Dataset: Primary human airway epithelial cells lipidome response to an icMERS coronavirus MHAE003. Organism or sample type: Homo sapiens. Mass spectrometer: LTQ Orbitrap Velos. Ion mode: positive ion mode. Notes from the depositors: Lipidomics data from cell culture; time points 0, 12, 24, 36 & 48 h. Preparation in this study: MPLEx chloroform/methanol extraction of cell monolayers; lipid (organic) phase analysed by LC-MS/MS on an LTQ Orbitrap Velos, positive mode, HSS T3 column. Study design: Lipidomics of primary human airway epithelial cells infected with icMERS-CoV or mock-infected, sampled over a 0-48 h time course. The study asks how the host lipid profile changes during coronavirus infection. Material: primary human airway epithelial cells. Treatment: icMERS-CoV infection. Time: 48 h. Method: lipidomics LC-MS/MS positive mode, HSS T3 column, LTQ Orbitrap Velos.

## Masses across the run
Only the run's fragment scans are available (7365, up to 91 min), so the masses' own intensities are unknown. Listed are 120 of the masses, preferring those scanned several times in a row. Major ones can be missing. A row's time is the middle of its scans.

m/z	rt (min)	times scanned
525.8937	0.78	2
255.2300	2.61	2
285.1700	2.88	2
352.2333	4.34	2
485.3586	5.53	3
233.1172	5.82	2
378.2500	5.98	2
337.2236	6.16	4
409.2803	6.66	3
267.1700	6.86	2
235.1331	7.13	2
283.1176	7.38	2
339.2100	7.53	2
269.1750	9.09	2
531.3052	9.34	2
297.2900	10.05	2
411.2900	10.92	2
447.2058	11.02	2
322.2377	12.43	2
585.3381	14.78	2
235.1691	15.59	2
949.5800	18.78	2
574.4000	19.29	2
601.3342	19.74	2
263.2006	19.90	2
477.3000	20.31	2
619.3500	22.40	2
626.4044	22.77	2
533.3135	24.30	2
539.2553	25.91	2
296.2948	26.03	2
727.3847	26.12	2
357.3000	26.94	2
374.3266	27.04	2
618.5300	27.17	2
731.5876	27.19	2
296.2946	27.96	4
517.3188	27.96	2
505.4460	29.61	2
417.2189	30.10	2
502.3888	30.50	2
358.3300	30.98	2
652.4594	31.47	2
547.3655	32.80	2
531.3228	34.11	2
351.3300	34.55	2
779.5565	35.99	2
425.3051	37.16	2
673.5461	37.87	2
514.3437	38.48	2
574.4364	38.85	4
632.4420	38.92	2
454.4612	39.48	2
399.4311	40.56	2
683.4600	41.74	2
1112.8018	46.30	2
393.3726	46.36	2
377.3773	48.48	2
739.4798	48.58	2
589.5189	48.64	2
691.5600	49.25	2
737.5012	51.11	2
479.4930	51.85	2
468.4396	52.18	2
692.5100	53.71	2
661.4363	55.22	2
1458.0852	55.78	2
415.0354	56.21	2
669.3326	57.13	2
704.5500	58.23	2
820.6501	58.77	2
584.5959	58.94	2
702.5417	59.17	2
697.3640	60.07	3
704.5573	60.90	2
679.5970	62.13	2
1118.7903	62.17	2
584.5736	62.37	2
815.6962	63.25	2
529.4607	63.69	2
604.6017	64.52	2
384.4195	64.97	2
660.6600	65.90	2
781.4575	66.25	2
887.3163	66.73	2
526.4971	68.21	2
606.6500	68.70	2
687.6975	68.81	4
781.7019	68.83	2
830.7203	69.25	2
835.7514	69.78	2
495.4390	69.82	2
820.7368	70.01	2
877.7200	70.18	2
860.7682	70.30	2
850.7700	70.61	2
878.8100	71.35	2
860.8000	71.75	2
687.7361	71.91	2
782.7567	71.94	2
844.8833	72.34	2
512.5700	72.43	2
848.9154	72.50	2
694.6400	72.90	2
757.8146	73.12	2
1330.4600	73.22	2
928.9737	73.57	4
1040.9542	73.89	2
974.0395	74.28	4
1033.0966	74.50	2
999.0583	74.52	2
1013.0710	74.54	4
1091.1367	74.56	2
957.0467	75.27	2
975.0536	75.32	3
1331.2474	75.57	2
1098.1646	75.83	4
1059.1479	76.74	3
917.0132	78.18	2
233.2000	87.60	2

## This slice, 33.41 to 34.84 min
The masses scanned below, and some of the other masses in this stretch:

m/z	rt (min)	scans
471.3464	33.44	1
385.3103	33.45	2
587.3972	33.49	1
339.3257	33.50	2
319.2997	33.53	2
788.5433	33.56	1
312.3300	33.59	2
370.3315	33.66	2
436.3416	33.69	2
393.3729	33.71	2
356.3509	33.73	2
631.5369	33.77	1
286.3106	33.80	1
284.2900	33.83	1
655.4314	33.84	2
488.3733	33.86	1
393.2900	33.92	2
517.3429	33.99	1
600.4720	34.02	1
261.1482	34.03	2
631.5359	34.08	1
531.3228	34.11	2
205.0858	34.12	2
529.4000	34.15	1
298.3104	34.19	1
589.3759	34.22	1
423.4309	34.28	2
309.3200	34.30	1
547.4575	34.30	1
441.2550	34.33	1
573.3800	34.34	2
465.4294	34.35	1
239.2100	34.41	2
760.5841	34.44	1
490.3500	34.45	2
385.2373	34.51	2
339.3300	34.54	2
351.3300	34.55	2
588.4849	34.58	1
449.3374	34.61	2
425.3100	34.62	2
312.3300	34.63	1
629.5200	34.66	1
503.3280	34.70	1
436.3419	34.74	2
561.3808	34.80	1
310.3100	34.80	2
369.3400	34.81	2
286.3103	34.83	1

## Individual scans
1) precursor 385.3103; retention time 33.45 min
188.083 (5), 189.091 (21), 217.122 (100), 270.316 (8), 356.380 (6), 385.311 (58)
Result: Candidate ion formulas, none certain: C26H41O2+ 0.61. Under C26H41O2+: fragment formulas: 217.122 C14H17O2+, 189.091 C12H13O2+. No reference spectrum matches.

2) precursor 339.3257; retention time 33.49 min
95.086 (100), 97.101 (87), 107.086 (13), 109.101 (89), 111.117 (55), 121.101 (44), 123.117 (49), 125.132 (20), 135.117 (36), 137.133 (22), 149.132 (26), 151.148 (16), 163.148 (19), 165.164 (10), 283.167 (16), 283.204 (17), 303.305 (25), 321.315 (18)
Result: Ion C22H43O2+, likely [M+H]+ of C22H42O2; structure open. (p = 0.93).
Fragment ions: 95.086 = C7H11+; 97.101 = C7H13+; 107.086 = C8H11+; 109.101 = C8H13+; 111.117 = C8H15+; 121.101 = C9H13+; 123.117 = C9H15+; 125.132 = C9H17+; 135.117 = C10H15+; 137.133 = C10H17+; 149.132 = C11H17+; 151.148 = C11H19+; 163.148 = C12H19+; 165.164 = C12H21+; 303.305 = C22H39+ (2 H2O lost); 321.315 = C22H41O+ (H2O lost)

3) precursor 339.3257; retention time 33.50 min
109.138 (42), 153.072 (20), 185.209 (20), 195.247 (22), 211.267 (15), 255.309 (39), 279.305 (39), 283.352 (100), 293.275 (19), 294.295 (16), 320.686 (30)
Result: Ion C22H43O2+, likely [M+H]+ of C22H42O2; structure open. Much of the strong signal is not assigned to this ion.

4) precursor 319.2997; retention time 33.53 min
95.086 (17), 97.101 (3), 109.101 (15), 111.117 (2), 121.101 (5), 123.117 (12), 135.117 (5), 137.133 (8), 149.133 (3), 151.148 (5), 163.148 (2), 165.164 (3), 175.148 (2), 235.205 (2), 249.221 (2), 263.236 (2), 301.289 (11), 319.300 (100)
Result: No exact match. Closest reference: FA 18:2 ([M+H-H2O]+ 263.2369), shifted by +56.0626 (+C4H8). (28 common, 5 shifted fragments) Ion formula C22H39O+. Reads as C4H8 more (longer chain). The formula is firmer than the structure.
Fragment ions: 95.086 = C7H11+; 97.101 = C7H13+; 109.101 = C8H13+; 111.117 = C8H15+; 121.101 = C9H13+; 123.117 = C9H15+; 135.117 = C10H15+; 137.133 = C10H17+; 149.133 = C11H17+; 151.148 = C11H19+; 163.148 = C12H19+; 165.164 = C12H21+; 175.148 = C13H19+; 263.236 = C18H31O+ (C4H8 lost); 301.289 = C22H37+ (H2O lost); 319.300 = C22H39O+ (precursor)

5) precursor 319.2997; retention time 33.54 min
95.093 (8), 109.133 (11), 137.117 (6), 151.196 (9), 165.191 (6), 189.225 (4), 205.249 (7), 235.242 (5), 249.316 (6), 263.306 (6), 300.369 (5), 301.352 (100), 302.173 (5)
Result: The ion is C22H39O+. This scan alone may not settle the call. Much of the strong signal is not assigned to this ion.

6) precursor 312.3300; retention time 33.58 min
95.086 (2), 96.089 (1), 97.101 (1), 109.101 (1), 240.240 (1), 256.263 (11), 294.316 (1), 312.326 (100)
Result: Low-mass fragments fit 109.101 C8H13+, 97.101 C7H13+, 95.086 C7H11+. No formula scored well. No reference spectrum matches.

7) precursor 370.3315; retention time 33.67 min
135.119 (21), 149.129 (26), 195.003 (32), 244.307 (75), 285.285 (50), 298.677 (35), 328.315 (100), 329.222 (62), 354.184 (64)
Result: Ion formula probably C22H44NO3+. Much of the strong signal is not assigned to this ion.

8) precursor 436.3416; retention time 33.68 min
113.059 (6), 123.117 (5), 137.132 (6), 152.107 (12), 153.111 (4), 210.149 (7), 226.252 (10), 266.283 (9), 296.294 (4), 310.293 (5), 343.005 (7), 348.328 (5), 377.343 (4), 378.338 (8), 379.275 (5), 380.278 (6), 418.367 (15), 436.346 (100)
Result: Ion formula probably C26H46NO4+. This scan alone may not settle the call. (p = 0.73).
Structure candidates for C26H42O4 [M+NH4]+, most likely first: Maxacalcitol, C=C1C(=CC=C2CCCC3(C)C2CCC3C(C)OCCC(C)(C)O)CC(O)CC1O, p=22%; not listed, p=78%
Fragment ions: 113.059 = C6H9O2+; 123.117 = C9H15+; 137.132 = C10H17+; 152.107 = C9H14NO+; 210.149 = C12H20NO2+; 226.252 = C15H32N+; 266.283 = C18H36N+; 296.294 = C19H38NO+; 348.328 = C23H42NO+ (C3H4O3 lost); 377.343 = C25H45O2+ (CHNO2 lost); 378.338 = C24H44NO2+ (C2H2O2 lost); 380.278 = C22H38NO4+ (C4H8 lost); 436.346 = C26H46NO4+ (precursor)

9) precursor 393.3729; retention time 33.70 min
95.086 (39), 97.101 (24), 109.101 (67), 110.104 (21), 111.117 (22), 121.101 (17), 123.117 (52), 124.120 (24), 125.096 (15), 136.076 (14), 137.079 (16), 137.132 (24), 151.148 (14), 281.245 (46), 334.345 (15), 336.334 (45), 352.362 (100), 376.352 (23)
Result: Ion formula probably C26H49O2+.

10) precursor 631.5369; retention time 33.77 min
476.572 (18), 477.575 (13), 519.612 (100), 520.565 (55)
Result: Reads as inorganic or metal-containing ion. This scan alone may not settle the call. (p = 0.78)

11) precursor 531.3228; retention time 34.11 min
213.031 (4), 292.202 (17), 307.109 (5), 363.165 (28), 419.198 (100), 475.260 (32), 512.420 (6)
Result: Ion formula probably C31H48O5P+. (p = 0.62).
Fragment ions: 213.031 = C9H10O4P+; 307.109 = C16H20O4P+; 419.198 = C23H32O5P+; 475.260 = C27H40O5P+ (C4H8 lost)

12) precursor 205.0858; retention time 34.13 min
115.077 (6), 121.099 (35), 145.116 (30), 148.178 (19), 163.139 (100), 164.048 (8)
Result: Ion formula probably C12H13O3+. May be an in-source fragment. Much of the strong signal is not assigned to this ion.

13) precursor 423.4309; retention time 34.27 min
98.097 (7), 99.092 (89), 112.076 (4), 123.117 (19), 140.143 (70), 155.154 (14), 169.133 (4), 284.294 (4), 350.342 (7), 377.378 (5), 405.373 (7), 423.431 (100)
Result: [M+H]+ of C27H54N2O; a weak lead is N-(2,2,6,6-tetramethylpiperidin-4-yl)octadecanamide, CCCCCCCCCCCCCCCCCC(=O)NC1CC(C)(C)NC(C)(C)C1 or something close to it. (p = 0.65).
Fragment ions: 98.097 = C6H12N+; 99.092 = C5H11N2+; 112.076 = C6H10NO+; 123.117 = C9H15+; 140.143 = C9H18N+; 155.154 = C9H19N2+; 169.133 = C9H17N2O+; 284.294 = C18H38NO+; 350.342 = C23H44NO+ (C4H11N lost); 377.378 = C26H49O+ (CH6N2 lost); 423.431 = C27H55N2O+ (precursor)

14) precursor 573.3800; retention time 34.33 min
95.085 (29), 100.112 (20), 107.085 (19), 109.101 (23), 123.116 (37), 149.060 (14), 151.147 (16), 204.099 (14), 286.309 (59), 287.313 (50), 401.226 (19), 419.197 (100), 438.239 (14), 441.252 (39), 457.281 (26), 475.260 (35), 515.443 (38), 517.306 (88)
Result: Low-mass fragments fit 123.116 C9H15+, 109.101 C8H13+, 107.085 C8H11+, 100.112 C6H14N+, 95.085 C7H11+. No formula scored well. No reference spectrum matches.

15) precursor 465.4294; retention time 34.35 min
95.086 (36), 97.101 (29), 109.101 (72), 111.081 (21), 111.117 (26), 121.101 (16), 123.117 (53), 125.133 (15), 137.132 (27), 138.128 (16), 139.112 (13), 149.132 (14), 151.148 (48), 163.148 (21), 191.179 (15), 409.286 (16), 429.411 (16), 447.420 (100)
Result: The ion is C30H57O3+. (p = 0.97).
Fragment ions: 95.086 = C7H11+; 97.101 = C7H13+; 109.101 = C8H13+; 111.081 = C7H11O+; 111.117 = C8H15+; 121.101 = C9H13+; 123.117 = C9H15+; 125.133 = C9H17+; 137.132 = C10H17+; 139.112 = C9H15O+; 149.132 = C11H17+; 151.148 = C11H19+; 163.148 = C12H19+; 191.179 = C14H23+; 429.411 = C30H53O+ (2 H2O lost); 447.420 = C30H55O2+ (H2O lost)

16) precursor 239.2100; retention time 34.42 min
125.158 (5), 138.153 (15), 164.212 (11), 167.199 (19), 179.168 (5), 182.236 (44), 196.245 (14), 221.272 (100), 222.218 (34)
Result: The ion is C14H27N2O+. This scan alone may not settle the call. Much of the strong signal is not assigned to this ion.

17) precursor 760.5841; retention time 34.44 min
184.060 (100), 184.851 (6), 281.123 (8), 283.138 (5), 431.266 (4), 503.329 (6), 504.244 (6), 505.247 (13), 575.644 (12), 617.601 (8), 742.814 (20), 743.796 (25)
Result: Ion formula probably C42H83NO8P+. (p = 0.83). Likely class: Glycerophospholipids.
Fragment ions: 184.060 = C8H10NO4+

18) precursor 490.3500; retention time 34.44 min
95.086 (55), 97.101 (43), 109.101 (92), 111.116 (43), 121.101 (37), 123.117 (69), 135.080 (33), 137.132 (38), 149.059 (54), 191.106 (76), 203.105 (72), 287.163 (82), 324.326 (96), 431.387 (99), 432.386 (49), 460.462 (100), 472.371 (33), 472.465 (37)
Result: Low-mass fragments fit 123.117 C9H15+, 121.101 C9H13+, 111.116 C8H15+, 109.101 C8H13+, 97.101 C7H13+, 95.086 C7H11+. No formula scored well. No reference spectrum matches.

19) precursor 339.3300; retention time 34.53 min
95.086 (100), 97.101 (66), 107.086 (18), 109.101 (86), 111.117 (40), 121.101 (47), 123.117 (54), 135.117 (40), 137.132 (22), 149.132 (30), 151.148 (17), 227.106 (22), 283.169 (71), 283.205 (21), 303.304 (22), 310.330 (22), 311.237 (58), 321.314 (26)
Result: Low-mass fragments fit 137.132 C10H17+, 135.117 C10H15+, 123.117 C9H15+, 121.101 C9H13+, 111.117 C8H15+, 109.101 C8H13+, 107.086 C8H11+, 97.101 C7H13+, 95.086 C7H11+. No formula scored well. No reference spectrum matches.

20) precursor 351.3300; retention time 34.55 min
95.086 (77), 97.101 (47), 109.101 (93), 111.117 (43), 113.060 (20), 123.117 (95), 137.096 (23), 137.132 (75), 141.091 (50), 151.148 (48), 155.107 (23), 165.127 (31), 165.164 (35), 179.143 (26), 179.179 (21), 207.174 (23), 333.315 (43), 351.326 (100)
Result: Low-mass fragments fit 151.148 C11H19+, 137.132 C10H17+, 123.117 C9H15+, 111.117 C8H15+, 109.101 C8H13+, 97.101 C7H13+, 95.086 C7H11+. No formula scored well. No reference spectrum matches.

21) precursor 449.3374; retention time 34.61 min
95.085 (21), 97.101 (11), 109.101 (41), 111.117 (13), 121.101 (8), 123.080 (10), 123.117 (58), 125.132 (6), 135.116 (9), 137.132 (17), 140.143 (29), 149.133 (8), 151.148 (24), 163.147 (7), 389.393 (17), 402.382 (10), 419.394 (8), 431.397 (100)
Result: Low-mass fragments fit 151.148 C11H19+, 149.133 C11H17+, 140.143 C9H18N+, 137.132 C10H17+, 135.116 C10H15+, 125.132 C9H17+, 123.117 C9H15+, 121.101 C9H13+, 111.117 C8H15+, 109.101 C8H13+, 97.101 C7H13+, 95.085 C7H11+. No formula scored well. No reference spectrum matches.

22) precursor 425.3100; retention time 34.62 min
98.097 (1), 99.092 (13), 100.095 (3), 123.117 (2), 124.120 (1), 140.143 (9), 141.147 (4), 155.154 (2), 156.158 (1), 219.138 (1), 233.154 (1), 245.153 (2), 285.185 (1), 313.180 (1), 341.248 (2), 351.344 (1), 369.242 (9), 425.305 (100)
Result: Low-mass fragments fit 155.154 C9H19N2+, 140.143 C9H18N+, 123.117 C9H15+, 99.092 C5H11N2+, 98.097 C6H12N+. No formula scored well. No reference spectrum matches.

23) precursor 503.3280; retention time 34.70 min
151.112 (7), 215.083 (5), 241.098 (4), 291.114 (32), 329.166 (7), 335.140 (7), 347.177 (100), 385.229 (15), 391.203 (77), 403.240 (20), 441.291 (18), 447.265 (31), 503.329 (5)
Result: Ion C30H48O4P+, likely [M+H]+ of C30H47O4P; structure open. (p = 0.96). Likely class: Benzene and substituted derivatives.
Structure candidates for C30H47O4P [M+H]+, most likely first: bis(2,4-ditert-butylphenyl) 2-hydroxyethyl phosphite, CC(C)(C)c1ccc(OP(OCCO)Oc2ccc(C(C)(C)C)cc2C(C)(C)C)c(C(C)(C)C)c1, p=42%; not listed, p=58%
Fragment ions: 151.112 = C10H15O+; 215.083 = C10H16O3P+; 241.098 = C12H18O3P+; 291.114 = C16H20O3P+; 335.140 = C18H24O4P+; 347.177 = C20H28O3P+; 391.203 = C22H32O4P+; 403.240 = C24H36O3P+; 447.265 = C26H40O4P+ (C4H8 lost); 503.329 = C30H48O4P+ (precursor)

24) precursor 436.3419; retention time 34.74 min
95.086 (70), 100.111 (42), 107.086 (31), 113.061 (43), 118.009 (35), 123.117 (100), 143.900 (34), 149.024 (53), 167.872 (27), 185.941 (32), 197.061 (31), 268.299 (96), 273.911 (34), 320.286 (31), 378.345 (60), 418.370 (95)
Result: Ion formula probably C26H46NO4+.

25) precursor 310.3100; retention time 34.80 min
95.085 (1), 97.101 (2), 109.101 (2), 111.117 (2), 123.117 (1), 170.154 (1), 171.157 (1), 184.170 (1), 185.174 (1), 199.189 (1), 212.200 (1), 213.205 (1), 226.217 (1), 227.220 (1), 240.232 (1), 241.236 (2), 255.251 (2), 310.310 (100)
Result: Ion C20H40NO+, likely [M+H]+ of C20H39NO; structure open. (p = 0.79).
Fragment ions: 95.085 = C7H11+; 97.101 = C7H13+; 109.101 = C8H13+; 111.117 = C8H15+; 123.117 = C9H15+; 170.154 = C10H20NO+; 184.170 = C11H22NO+; 212.200 = C13H26NO+ (C7H14 lost); 226.217 = C14H28NO+ (C6H12 lost); 240.232 = C15H30NO+ (C5H10 lost); 310.310 = C20H40NO+ (precursor)

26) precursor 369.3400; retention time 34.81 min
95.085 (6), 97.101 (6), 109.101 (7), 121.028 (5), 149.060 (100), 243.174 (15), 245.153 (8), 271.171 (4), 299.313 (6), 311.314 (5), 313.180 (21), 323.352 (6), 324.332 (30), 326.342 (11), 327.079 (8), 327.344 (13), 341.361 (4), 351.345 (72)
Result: Low-mass fragments fit 109.101 C8H13+, 97.101 C7H13+, 95.085 C7H11+. No formula scored well. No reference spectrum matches.

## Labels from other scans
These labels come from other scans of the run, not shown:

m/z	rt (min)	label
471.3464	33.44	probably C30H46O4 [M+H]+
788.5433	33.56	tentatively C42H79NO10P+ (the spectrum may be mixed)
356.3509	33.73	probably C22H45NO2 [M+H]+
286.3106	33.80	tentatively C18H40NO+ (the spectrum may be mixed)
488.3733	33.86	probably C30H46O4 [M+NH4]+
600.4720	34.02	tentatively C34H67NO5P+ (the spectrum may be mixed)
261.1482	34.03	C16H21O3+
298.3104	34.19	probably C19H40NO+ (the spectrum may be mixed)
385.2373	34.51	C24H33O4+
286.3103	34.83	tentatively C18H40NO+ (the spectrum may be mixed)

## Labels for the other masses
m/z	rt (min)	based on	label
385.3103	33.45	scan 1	no label
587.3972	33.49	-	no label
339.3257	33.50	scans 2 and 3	probably C22H42O2 [M+H]+
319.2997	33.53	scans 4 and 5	C22H39O+
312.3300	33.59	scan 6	no label
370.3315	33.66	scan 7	tentatively C22H44NO3+ (the spectrum may be mixed)
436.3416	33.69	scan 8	tentatively C26H46NO4+
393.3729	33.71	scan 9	tentatively C26H49O2+
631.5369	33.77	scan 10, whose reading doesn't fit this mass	no label
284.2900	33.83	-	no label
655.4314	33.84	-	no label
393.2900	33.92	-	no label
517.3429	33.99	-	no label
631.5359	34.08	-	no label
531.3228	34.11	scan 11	tentatively C31H48O5P+
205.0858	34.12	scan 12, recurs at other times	tentatively C12H13O3+ (the spectrum may be mixed) (perhaps background, or a peak's tail)
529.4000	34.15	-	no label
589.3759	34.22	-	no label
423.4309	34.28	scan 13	tentatively N-(2,2,6,6-tetramethylpiperidin-4-yl)octadecanamide or an isomer, C27H54N2O [M+H]+, usually a lab contaminant
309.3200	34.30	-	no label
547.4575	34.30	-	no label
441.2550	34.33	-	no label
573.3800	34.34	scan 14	no label
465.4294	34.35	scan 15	C30H57O3+
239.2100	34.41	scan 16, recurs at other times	probably C14H27N2O+ (the spectrum may be mixed) (perhaps background, or a peak's tail)
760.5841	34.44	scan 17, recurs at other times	tentatively C42H83NO8P+ (perhaps background, or a peak's tail)
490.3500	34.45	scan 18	no label
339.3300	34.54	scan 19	no label
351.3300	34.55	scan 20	no label
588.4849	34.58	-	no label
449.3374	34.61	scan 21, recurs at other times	no label (perhaps background, or a peak's tail)
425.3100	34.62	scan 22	no label
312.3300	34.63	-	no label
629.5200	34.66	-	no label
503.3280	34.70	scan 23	probably C30H47O4P [M+H]+
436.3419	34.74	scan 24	tentatively C26H46NO4+
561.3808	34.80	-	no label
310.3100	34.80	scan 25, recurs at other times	probably C20H39NO [M+H]+ (perhaps background, or a peak's tail)
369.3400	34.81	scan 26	no label